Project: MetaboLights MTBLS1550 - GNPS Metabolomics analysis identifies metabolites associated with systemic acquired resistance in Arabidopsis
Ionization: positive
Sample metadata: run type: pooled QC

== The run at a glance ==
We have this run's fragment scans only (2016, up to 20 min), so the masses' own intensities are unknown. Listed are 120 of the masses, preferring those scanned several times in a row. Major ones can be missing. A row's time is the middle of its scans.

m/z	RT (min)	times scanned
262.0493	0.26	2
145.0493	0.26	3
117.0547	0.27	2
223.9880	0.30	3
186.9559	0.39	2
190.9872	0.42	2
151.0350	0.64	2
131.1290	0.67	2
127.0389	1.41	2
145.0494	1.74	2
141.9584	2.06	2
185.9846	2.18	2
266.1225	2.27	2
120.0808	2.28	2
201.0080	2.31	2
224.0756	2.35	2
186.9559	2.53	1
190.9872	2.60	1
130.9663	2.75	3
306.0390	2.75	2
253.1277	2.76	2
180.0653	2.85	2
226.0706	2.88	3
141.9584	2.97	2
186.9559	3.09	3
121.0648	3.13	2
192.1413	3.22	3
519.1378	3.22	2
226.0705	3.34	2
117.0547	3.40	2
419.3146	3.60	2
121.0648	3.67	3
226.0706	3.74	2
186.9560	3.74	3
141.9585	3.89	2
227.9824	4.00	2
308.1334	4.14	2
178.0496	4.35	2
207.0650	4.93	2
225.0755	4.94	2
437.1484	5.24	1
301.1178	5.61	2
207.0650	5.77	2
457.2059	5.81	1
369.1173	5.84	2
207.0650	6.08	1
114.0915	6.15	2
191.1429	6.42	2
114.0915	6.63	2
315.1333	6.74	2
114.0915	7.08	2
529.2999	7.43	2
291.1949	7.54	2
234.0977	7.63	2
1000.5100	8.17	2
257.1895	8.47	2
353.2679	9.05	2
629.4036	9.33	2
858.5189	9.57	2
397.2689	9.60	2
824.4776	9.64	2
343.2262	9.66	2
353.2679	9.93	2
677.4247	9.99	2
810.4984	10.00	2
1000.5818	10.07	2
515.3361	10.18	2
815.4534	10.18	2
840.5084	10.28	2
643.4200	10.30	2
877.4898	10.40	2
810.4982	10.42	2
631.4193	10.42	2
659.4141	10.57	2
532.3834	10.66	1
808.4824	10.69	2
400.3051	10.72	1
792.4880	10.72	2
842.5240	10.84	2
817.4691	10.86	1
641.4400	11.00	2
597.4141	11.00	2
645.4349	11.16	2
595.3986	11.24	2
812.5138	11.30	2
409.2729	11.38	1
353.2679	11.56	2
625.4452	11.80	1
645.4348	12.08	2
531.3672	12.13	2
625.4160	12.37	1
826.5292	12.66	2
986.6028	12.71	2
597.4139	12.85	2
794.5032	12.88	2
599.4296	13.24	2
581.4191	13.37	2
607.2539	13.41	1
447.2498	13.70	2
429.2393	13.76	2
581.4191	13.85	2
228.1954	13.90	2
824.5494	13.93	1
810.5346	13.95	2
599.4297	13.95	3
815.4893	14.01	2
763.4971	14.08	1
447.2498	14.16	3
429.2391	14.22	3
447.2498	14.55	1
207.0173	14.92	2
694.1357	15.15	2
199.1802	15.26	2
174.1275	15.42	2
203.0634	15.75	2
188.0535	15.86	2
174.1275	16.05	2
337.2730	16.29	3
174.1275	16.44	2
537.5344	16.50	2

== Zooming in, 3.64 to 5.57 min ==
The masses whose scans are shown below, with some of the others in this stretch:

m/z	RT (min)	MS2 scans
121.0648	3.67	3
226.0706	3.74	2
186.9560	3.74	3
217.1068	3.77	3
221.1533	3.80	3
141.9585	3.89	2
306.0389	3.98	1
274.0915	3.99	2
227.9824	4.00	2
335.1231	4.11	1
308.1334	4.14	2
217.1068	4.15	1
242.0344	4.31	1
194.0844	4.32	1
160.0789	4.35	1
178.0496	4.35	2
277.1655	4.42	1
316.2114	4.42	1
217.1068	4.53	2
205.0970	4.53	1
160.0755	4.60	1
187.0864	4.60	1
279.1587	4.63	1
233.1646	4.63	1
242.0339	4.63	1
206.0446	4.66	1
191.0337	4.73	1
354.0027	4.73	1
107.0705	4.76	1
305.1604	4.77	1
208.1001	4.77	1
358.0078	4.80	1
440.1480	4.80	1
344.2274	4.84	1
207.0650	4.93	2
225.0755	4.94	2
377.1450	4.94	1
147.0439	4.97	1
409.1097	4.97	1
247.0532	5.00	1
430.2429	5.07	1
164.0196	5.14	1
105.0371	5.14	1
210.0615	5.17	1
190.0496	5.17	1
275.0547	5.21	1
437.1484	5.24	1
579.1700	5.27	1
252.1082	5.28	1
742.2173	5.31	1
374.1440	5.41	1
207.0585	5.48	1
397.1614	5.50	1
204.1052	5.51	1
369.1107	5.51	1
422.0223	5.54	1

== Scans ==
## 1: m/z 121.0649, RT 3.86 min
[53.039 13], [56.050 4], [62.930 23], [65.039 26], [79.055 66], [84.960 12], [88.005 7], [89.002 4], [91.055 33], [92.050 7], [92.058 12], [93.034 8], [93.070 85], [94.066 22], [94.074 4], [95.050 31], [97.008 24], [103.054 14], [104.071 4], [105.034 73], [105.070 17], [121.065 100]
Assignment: Composition C8H9O+; not identified further.
Annotated peaks:
  m/z 53.039 C4H5+ (C4H4O lost)
  m/z 65.039 C5H5+ (C3H4O lost)
  m/z 79.055 C6H7+ (C2H2O lost)
  m/z 91.055 C7H7+ (CH2O lost)
  m/z 93.034 C6H5O+ (C2H4 lost)
  m/z 93.070 C7H9+ (CO lost)
  m/z 95.050 C6H7O+ (C2H2 lost)
  m/z 103.054 C8H7+ (H2O lost)
  m/z 105.034 C7H5O+ (CH4 lost)
  m/z 121.065 precursor

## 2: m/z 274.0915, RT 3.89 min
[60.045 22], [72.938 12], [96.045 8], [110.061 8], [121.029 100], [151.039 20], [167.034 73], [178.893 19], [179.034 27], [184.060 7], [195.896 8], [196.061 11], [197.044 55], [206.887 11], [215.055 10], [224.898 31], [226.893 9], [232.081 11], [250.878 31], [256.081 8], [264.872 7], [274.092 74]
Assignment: Composition C11H16NO7+; not identified further.
Annotated peaks:
  m/z 60.045 C2H6NO+
  m/z 96.045 C5H6NO+
  m/z 110.061 C6H8NO+
  m/z 121.029 C7H5O2+
  m/z 151.039 C8H7O3+
  m/z 167.034 C8H7O4+
  m/z 179.034 C9H7O4+
  m/z 184.060 C8H10NO4+ (C3H6O3 lost)
  m/z 196.061 C9H10NO4+ (C2H6O3 lost)
  m/z 197.044 C9H9O5+ (C2H7NO2 lost)
  m/z 215.055 C9H11O6+ (C2H5NO lost)
  m/z 256.081 C11H14NO6+ (H2O lost)
  m/z 274.092 precursor

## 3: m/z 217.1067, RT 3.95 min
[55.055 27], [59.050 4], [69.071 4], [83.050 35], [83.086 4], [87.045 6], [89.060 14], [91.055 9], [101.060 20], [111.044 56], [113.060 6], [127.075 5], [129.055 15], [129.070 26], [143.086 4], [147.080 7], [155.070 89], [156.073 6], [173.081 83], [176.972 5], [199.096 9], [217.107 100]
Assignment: Composition C10H17O5+; not identified further.
Annotated peaks:
  m/z 55.055 C4H7+
  m/z 59.050 C3H7O+
  m/z 69.071 C5H9+
  m/z 83.050 C5H7O+
  m/z 83.086 C6H11+
  m/z 87.045 C4H7O2+
  m/z 89.060 C4H9O2+
  m/z 91.055 C7H7+
  m/z 101.060 C5H9O2+
  m/z 111.044 C6H7O2+
  m/z 113.060 C6H9O2+
  m/z 127.075 C7H11O2+ (C3H6O3 lost)
  m/z 129.055 C6H9O3+ (C4H8O2 lost)
  m/z 155.070 C8H11O3+ (C2H6O2 lost)
  m/z 173.081 C8H13O4+ (C2H4O lost)
  m/z 199.096 C10H15O4+ (H2O lost)
  m/z 217.107 precursor

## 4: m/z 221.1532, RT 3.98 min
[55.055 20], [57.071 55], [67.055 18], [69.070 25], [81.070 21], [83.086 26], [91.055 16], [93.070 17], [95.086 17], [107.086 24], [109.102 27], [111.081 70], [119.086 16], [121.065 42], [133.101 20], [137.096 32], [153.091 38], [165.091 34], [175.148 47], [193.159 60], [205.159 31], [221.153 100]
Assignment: Composition C14H21O2+; not identified further.
Annotated peaks:
  m/z 55.055 C4H7+
  m/z 57.071 C4H9+
  m/z 67.055 C5H7+
  m/z 69.070 C5H9+
  m/z 81.070 C6H9+
  m/z 83.086 C6H11+
  m/z 91.055 C7H7+
  m/z 93.070 C7H9+
  m/z 95.086 C7H11+
  m/z 107.086 C8H11+
  m/z 109.102 C8H13+
  m/z 111.081 C7H11O+
  m/z 119.086 C9H11+
  m/z 121.065 C8H9O+
  m/z 133.101 C10H13+ (C4H8O2 lost)
  m/z 137.096 C9H13O+ (C5H8O lost)
  m/z 153.091 C9H13O2+ (C5H8 lost)
  m/z 165.091 C10H13O2+ (C4H8 lost)
  m/z 175.148 C13H19+ (CH2O2 lost)
  m/z 193.159 C13H21O+ (CO lost)
  m/z 221.153 precursor

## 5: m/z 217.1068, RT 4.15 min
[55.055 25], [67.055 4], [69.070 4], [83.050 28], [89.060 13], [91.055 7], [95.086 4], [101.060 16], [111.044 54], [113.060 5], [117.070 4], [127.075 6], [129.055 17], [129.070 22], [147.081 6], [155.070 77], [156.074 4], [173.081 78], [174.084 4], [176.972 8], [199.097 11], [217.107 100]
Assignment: Composition C10H17O5+; not identified further.
Annotated peaks:
  m/z 55.055 C4H7+
  m/z 67.055 C5H7+
  m/z 69.070 C5H9+
  m/z 83.050 C5H7O+
  m/z 89.060 C4H9O2+
  m/z 91.055 C7H7+
  m/z 95.086 C7H11+
  m/z 101.060 C5H9O2+
  m/z 111.044 C6H7O2+
  m/z 113.060 C6H9O2+
  m/z 117.070 C9H9+
  m/z 127.075 C7H11O2+ (C3H6O3 lost)
  m/z 129.055 C6H9O3+ (C4H8O2 lost)
  m/z 155.070 C8H11O3+ (C2H6O2 lost)
  m/z 173.081 C8H13O4+ (C2H4O lost)
  m/z 199.097 C10H15O4+ (H2O lost)
  m/z 217.107 precursor

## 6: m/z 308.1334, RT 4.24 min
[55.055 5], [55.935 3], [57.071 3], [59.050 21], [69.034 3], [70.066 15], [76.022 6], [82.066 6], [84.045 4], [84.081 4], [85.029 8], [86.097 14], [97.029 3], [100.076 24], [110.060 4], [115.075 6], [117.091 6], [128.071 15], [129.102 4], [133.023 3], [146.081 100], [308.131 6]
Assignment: Ion C12H22NO8+, likely [M+H]+ of C12H21NO8; structure open.
Annotated peaks:
  m/z 55.055 C4H7+
  m/z 59.050 C3H7O+
  m/z 70.066 C4H8N+
  m/z 82.066 C5H8N+
  m/z 84.045 C4H6NO+
  m/z 84.081 C5H10N+
  m/z 85.029 C4H5O2+
  m/z 86.097 C5H12N+
  m/z 100.076 C5H10NO+
  m/z 110.060 C6H8NO+
  m/z 115.075 C6H11O2+
  m/z 117.091 C6H13O2+
  m/z 128.071 C6H10NO2+
  m/z 146.081 C6H12NO3+
  m/z 308.131 precursor

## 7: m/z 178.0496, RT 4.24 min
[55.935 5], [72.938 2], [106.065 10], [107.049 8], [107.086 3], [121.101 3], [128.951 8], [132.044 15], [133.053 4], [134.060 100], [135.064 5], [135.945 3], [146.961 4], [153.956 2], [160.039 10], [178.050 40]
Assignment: Ion C9H8NO3+, likely [M+H]+ of C9H7NO3; structure open.
Annotated peaks:
  m/z 106.065 C7H8N+ (C2O3 lost)
  m/z 107.049 C7H7O+ (C2HNO2 lost)
  m/z 132.044 C8H6NO+ (CH2O2 lost)
  m/z 134.060 C8H8NO+ (CO2 lost)
  m/z 160.039 C9H6NO2+ (H2O lost)
  m/z 178.050 precursor

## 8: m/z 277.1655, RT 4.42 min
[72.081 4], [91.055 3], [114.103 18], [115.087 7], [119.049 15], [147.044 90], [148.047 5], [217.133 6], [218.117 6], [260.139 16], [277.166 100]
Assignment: [M+H]+, C14H20N4O2, NC(N)=NCCCCNC(=O)C=Cc1ccc(O)cc1, Coumaroyl agmatine [level 2].
Annotated peaks:
  m/z 72.081 C4H10N+
  m/z 91.055 C7H7+ benzyl/tropylium
  m/z 114.103 C5H12N3+ (*CCCCN=C(N)N)
  m/z 115.087 C5H11N2O+
  m/z 119.049 C8H7O+ (*C=Cc1ccc(O)cc1)
  m/z 147.044 C9H7O2+ coumaroyl acylium
  m/z 217.133 C13H17N2O+ (CH4N2O lost)
  m/z 218.117 C13H16NO2+ (*CCCCNC(=O)C=Cc1ccc(O)cc1)
  m/z 260.139 C14H18N3O2+ (NH3 lost)
  m/z 277.166 precursor

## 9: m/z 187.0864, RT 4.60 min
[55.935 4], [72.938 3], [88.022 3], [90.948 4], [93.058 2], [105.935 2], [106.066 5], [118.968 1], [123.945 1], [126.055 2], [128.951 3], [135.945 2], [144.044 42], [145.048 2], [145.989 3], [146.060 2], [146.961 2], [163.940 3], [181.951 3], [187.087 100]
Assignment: Ion C11H11N2O+, likely [M+H]+ of C11H10N2O; structure open. Likely class: Indoles and derivatives.
Ranked candidates for C11H10N2O [M+H]+:
  2-(2-benzofuranyl)-4,5-dihydro-1H-imidazole, c1ccc2oc(C3=NCCN3)cc2c1: 7%
  3,10-dihydro-2H-imidazo[1,2-b]isoquinolin-5-one, O=C1c2ccccc2CC2=NCCN12: 3%
  not listed: 90%
Annotated peaks:
  m/z 106.066 C7H8N+ (C4H3NO lost)
  m/z 144.044 C9H6NO+ (C2H5N lost)
  m/z 146.060 C9H8NO+ (C2H3N lost)
  m/z 187.087 precursor

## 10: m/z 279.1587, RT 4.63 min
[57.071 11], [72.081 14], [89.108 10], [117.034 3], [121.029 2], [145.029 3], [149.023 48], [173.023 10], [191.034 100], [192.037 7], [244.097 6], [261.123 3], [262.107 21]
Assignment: Ion C16H23O4+, likely [M+H]+ of C16H22O4; structure open. Some main peaks are unassigned, so the spectrum may be mixed.

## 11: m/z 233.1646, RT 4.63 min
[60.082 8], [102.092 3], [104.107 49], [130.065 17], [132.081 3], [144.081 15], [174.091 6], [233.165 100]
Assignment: Ion formula probably C14H21N2O+.
Annotated peaks:
  m/z 60.082 C3H10N+
  m/z 102.092 C5H12NO+
  m/z 104.107 C5H14NO+
  m/z 130.065 C9H8N+
  m/z 132.081 C9H10N+
  m/z 144.081 C10H10N+ (C4H11NO lost)
  m/z 174.091 C11H12NO+ (C3H9N lost)
  m/z 233.165 precursor

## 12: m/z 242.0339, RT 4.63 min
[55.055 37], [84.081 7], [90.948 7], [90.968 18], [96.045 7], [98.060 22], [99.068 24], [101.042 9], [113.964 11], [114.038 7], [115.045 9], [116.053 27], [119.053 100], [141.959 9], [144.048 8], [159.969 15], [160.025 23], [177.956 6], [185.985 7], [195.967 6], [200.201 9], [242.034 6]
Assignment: Reads as inorganic or metal-containing ion. This scan alone may not settle the call.

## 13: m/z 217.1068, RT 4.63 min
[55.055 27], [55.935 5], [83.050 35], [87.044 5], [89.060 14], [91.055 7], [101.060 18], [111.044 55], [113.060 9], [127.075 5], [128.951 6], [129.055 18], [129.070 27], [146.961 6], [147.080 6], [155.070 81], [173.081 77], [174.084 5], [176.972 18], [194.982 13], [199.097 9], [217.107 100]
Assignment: Composition C10H17O5+; not identified further.
Annotated peaks:
  m/z 55.055 C4H7+
  m/z 83.050 C5H7O+
  m/z 87.044 C4H7O2+
  m/z 89.060 C4H9O2+
  m/z 91.055 C7H7+
  m/z 101.060 C5H9O2+
  m/z 111.044 C6H7O2+
  m/z 113.060 C6H9O2+
  m/z 127.075 C7H11O2+ (C3H6O3 lost)
  m/z 129.055 C6H9O3+ (C4H8O2 lost)
  m/z 155.070 C8H11O3+ (C2H6O2 lost)
  m/z 173.081 C8H13O4+ (C2H4O lost)
  m/z 199.097 C10H15O4+ (H2O lost)
  m/z 217.107 precursor

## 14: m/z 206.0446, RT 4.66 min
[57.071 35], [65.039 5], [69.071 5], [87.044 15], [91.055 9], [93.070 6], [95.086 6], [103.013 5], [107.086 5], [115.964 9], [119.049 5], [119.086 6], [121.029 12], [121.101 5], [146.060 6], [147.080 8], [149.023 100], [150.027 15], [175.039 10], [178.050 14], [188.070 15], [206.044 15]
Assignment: Ion C10H8NO4+, likely [M+H]+ of C10H7NO4; structure open.
Annotated peaks:
  m/z 65.039 C5H5+
  m/z 91.055 C7H7+
  m/z 119.049 C8H7O+ (C2HNO3 lost)
  m/z 121.029 C7H5O2+ (C3H3NO2 lost)
  m/z 149.023 C8H5O3+ (C2H3NO lost)
  m/z 178.050 C9H8NO3+ (CO lost)
  m/z 206.044 precursor

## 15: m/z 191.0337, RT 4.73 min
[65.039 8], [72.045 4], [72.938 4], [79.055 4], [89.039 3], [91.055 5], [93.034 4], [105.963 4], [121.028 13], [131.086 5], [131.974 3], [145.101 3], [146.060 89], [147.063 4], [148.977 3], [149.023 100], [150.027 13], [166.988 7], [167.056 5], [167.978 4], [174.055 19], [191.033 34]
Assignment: Ion C10H7O4+, likely [M+H]+ of C10H6O4; structure open.

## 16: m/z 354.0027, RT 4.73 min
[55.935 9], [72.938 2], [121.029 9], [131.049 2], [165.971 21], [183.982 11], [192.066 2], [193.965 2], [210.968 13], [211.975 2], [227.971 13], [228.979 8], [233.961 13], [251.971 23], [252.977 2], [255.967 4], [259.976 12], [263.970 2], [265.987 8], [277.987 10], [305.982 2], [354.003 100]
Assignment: Reads as inorganic or metal-containing ion.

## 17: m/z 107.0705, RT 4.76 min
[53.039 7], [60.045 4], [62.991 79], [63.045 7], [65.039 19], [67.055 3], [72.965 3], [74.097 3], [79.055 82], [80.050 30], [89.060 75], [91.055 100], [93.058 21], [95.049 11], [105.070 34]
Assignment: Composition C4H11O3+; not identified further. Some main peaks are unassigned, so the spectrum may be mixed.

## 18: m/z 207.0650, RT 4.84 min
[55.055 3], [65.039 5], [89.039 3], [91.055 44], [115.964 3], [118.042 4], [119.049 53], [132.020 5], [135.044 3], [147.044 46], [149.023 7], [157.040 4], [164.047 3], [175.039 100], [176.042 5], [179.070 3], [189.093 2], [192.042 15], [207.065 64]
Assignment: Composition C11H11O4+; not identified further. Likely class: Cinnamic acids and derivatives. May be an in-source fragment.
Annotated peaks:
  m/z 65.039 C5H5+
  m/z 91.055 C7H7+
  m/z 119.049 C8H7O+ (C3H4O3 lost)
  m/z 147.044 C9H7O2+ (C2H4O2 lost)
  m/z 149.023 C8H5O3+ (C3H6O lost)
  m/z 175.039 C10H7O3+ (CH4O lost)
  m/z 192.042 C10H8O4+•
  m/z 207.065 precursor

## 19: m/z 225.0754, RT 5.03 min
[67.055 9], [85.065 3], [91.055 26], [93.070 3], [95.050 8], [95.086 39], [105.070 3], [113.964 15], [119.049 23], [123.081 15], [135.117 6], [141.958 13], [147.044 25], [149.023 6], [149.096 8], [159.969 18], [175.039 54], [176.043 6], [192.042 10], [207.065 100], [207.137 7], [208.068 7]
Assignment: C11H12O5, [M+H]+: Sinapic acid or an isomer (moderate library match). COc1cc(C=CC(=O)O)cc(OC)c1O.
Annotated peaks:
  m/z 91.055 C7H7+
  m/z 93.070 C7H9+
  m/z 119.049 C8H7O+
  m/z 147.044 C9H7O2+ (C2H6O3 lost)
  m/z 149.023 C8H5O3+ (C3H8O2 lost)
  m/z 175.039 C10H7O3+
  m/z 192.042 C10H8O4+•
  m/z 207.065 C11H11O4+ (H2O lost)

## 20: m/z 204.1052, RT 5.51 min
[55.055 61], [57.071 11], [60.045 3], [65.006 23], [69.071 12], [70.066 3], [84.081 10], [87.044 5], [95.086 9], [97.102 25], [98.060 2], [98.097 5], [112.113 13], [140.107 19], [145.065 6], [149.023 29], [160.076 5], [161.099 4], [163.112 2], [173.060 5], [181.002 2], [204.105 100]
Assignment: Ion formula probably C9H18NO2S+.
Annotated peaks:
  m/z 55.055 C4H7+
  m/z 57.071 C4H9+
  m/z 60.045 C2H6NO+
  m/z 65.006 CH5OS+
  m/z 69.071 C5H9+
  m/z 70.066 C4H8N+
  m/z 84.081 C5H10N+
  m/z 87.044 C4H7O2+
  m/z 95.086 C7H11+
  m/z 97.102 C7H13+
  m/z 98.097 C6H12N+
  m/z 112.113 C7H14N+ (C2H4O2S lost)
  m/z 140.107 C8H14NO+ (CH4OS lost)
  m/z 161.099 C8H17OS+ (HNCO lost)
  m/z 204.105 precursor

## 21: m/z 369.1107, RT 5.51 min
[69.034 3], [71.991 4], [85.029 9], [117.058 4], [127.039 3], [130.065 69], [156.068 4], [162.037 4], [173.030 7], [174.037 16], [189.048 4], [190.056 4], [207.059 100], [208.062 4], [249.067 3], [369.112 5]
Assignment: Likely 3-Indolylmethyldesulfoglucosinolate, OCC1OC(SC(Cc2c[nH]c3ccccc23)=NO)C(O)C(O)C1O (C16H20N2O6S, [M+H]+).
Ranked candidates for C16H20N2O6S [M+H]+:
  3-Indolylmethyldesulfoglucosinolate, OCC1OC(SC(Cc2c[nH]c3ccccc23)=NO)C(O)C(O)C1O: 78%
  not listed: 22%
Annotated peaks:
  m/z 85.029 C4H5O2+
  m/z 130.065 C9H8N+ indolylmethyl (quinolinium)
  m/z 162.037 C9H8NS+
  m/z 174.037 C10H8NS+
  m/z 189.048 C10H9N2S+
  m/z 207.059 C10H11N2OS+ (*SC(Cc1c[nH]c2ccccc12)=NO)
  m/z 369.112 precursor

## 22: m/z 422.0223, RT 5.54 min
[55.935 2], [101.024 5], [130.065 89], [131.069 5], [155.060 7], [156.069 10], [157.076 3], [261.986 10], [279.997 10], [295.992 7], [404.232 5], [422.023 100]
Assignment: Low-mass fragments fit 130.065 C9H8N+, 101.024 C4H5O3+. Tentative formulas, best first: C12H13N3O12P+ 0.19.

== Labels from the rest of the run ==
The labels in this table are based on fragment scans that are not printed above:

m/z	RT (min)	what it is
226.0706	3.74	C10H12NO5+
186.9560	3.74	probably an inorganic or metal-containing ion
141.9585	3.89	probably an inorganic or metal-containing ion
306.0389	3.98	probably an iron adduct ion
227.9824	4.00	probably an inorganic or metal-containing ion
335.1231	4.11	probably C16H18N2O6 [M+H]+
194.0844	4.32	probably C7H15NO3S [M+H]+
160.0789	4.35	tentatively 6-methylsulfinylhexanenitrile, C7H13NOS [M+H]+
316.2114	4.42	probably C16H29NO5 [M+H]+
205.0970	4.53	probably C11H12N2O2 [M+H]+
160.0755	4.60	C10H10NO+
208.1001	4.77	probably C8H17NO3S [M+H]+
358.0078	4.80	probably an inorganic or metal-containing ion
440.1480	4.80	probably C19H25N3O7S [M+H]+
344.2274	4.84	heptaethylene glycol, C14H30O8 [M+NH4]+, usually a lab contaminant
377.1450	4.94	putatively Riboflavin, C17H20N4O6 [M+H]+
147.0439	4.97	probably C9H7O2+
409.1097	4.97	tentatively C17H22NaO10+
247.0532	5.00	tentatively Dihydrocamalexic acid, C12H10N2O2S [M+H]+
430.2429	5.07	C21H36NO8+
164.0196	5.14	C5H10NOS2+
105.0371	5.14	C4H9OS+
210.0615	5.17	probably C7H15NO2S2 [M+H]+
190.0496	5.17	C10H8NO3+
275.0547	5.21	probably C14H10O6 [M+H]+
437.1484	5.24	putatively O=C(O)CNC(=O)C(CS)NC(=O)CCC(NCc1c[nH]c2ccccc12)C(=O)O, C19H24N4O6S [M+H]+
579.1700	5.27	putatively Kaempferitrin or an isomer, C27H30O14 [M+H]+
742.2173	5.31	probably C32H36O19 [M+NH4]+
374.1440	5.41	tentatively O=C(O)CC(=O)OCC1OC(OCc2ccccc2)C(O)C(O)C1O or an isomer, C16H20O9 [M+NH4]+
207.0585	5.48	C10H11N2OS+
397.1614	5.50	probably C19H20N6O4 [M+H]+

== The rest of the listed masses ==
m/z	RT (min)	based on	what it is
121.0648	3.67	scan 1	C8H9O+
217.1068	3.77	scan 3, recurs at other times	C10H17O5+ (perhaps background, or a peak's tail)
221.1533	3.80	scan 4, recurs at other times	C14H21O2+ (perhaps background, or a peak's tail)
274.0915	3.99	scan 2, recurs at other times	C11H16NO7+ (perhaps background, or a peak's tail)
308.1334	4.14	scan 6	probably C12H21NO8 [M+H]+
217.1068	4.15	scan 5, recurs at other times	C10H17O5+ (perhaps background, or a peak's tail)
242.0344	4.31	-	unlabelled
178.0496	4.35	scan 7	probably C9H7NO3 [M+H]+
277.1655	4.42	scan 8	putatively Coumaroyl agmatine, C14H20N4O2 [M+H]+
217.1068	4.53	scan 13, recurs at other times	C10H17O5+ (perhaps background, or a peak's tail)
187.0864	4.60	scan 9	probably C11H10N2O [M+H]+
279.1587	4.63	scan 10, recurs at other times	probably C16H22O4 [M+H]+ (the spectrum may be mixed) (perhaps background, or a peak's tail)
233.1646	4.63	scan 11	tentatively C14H21N2O+
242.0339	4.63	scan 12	probably an inorganic or metal-containing ion
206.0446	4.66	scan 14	probably C10H7NO4 [M+H]+
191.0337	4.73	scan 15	probably C10H6O4 [M+H]+
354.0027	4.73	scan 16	probably an inorganic or metal-containing ion
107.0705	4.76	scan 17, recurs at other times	probably C4H11O3+ (the spectrum may be mixed) (perhaps background, or a peak's tail)
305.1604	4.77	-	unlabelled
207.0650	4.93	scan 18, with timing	probably [M+H-H2O]+ of the molecule that gives 225.0755 (tentatively Sinapic acid or an isomer)
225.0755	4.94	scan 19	tentatively Sinapic acid or an isomer, C11H12O5 [M+H]+
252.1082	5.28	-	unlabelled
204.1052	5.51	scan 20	tentatively C9H18NO2S+
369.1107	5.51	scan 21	likely 3-Indolylmethyldesulfoglucosinolate, C16H20N2O6S [M+H]+
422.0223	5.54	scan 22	unlabelled

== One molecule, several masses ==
- At 4.94 min, 2 masses probably come from one molecule, tentatively Sinapic acid or an isomer (C11H12O5): 225.0755 [M+H]+ and 207.0650 [M+H-H2O]+.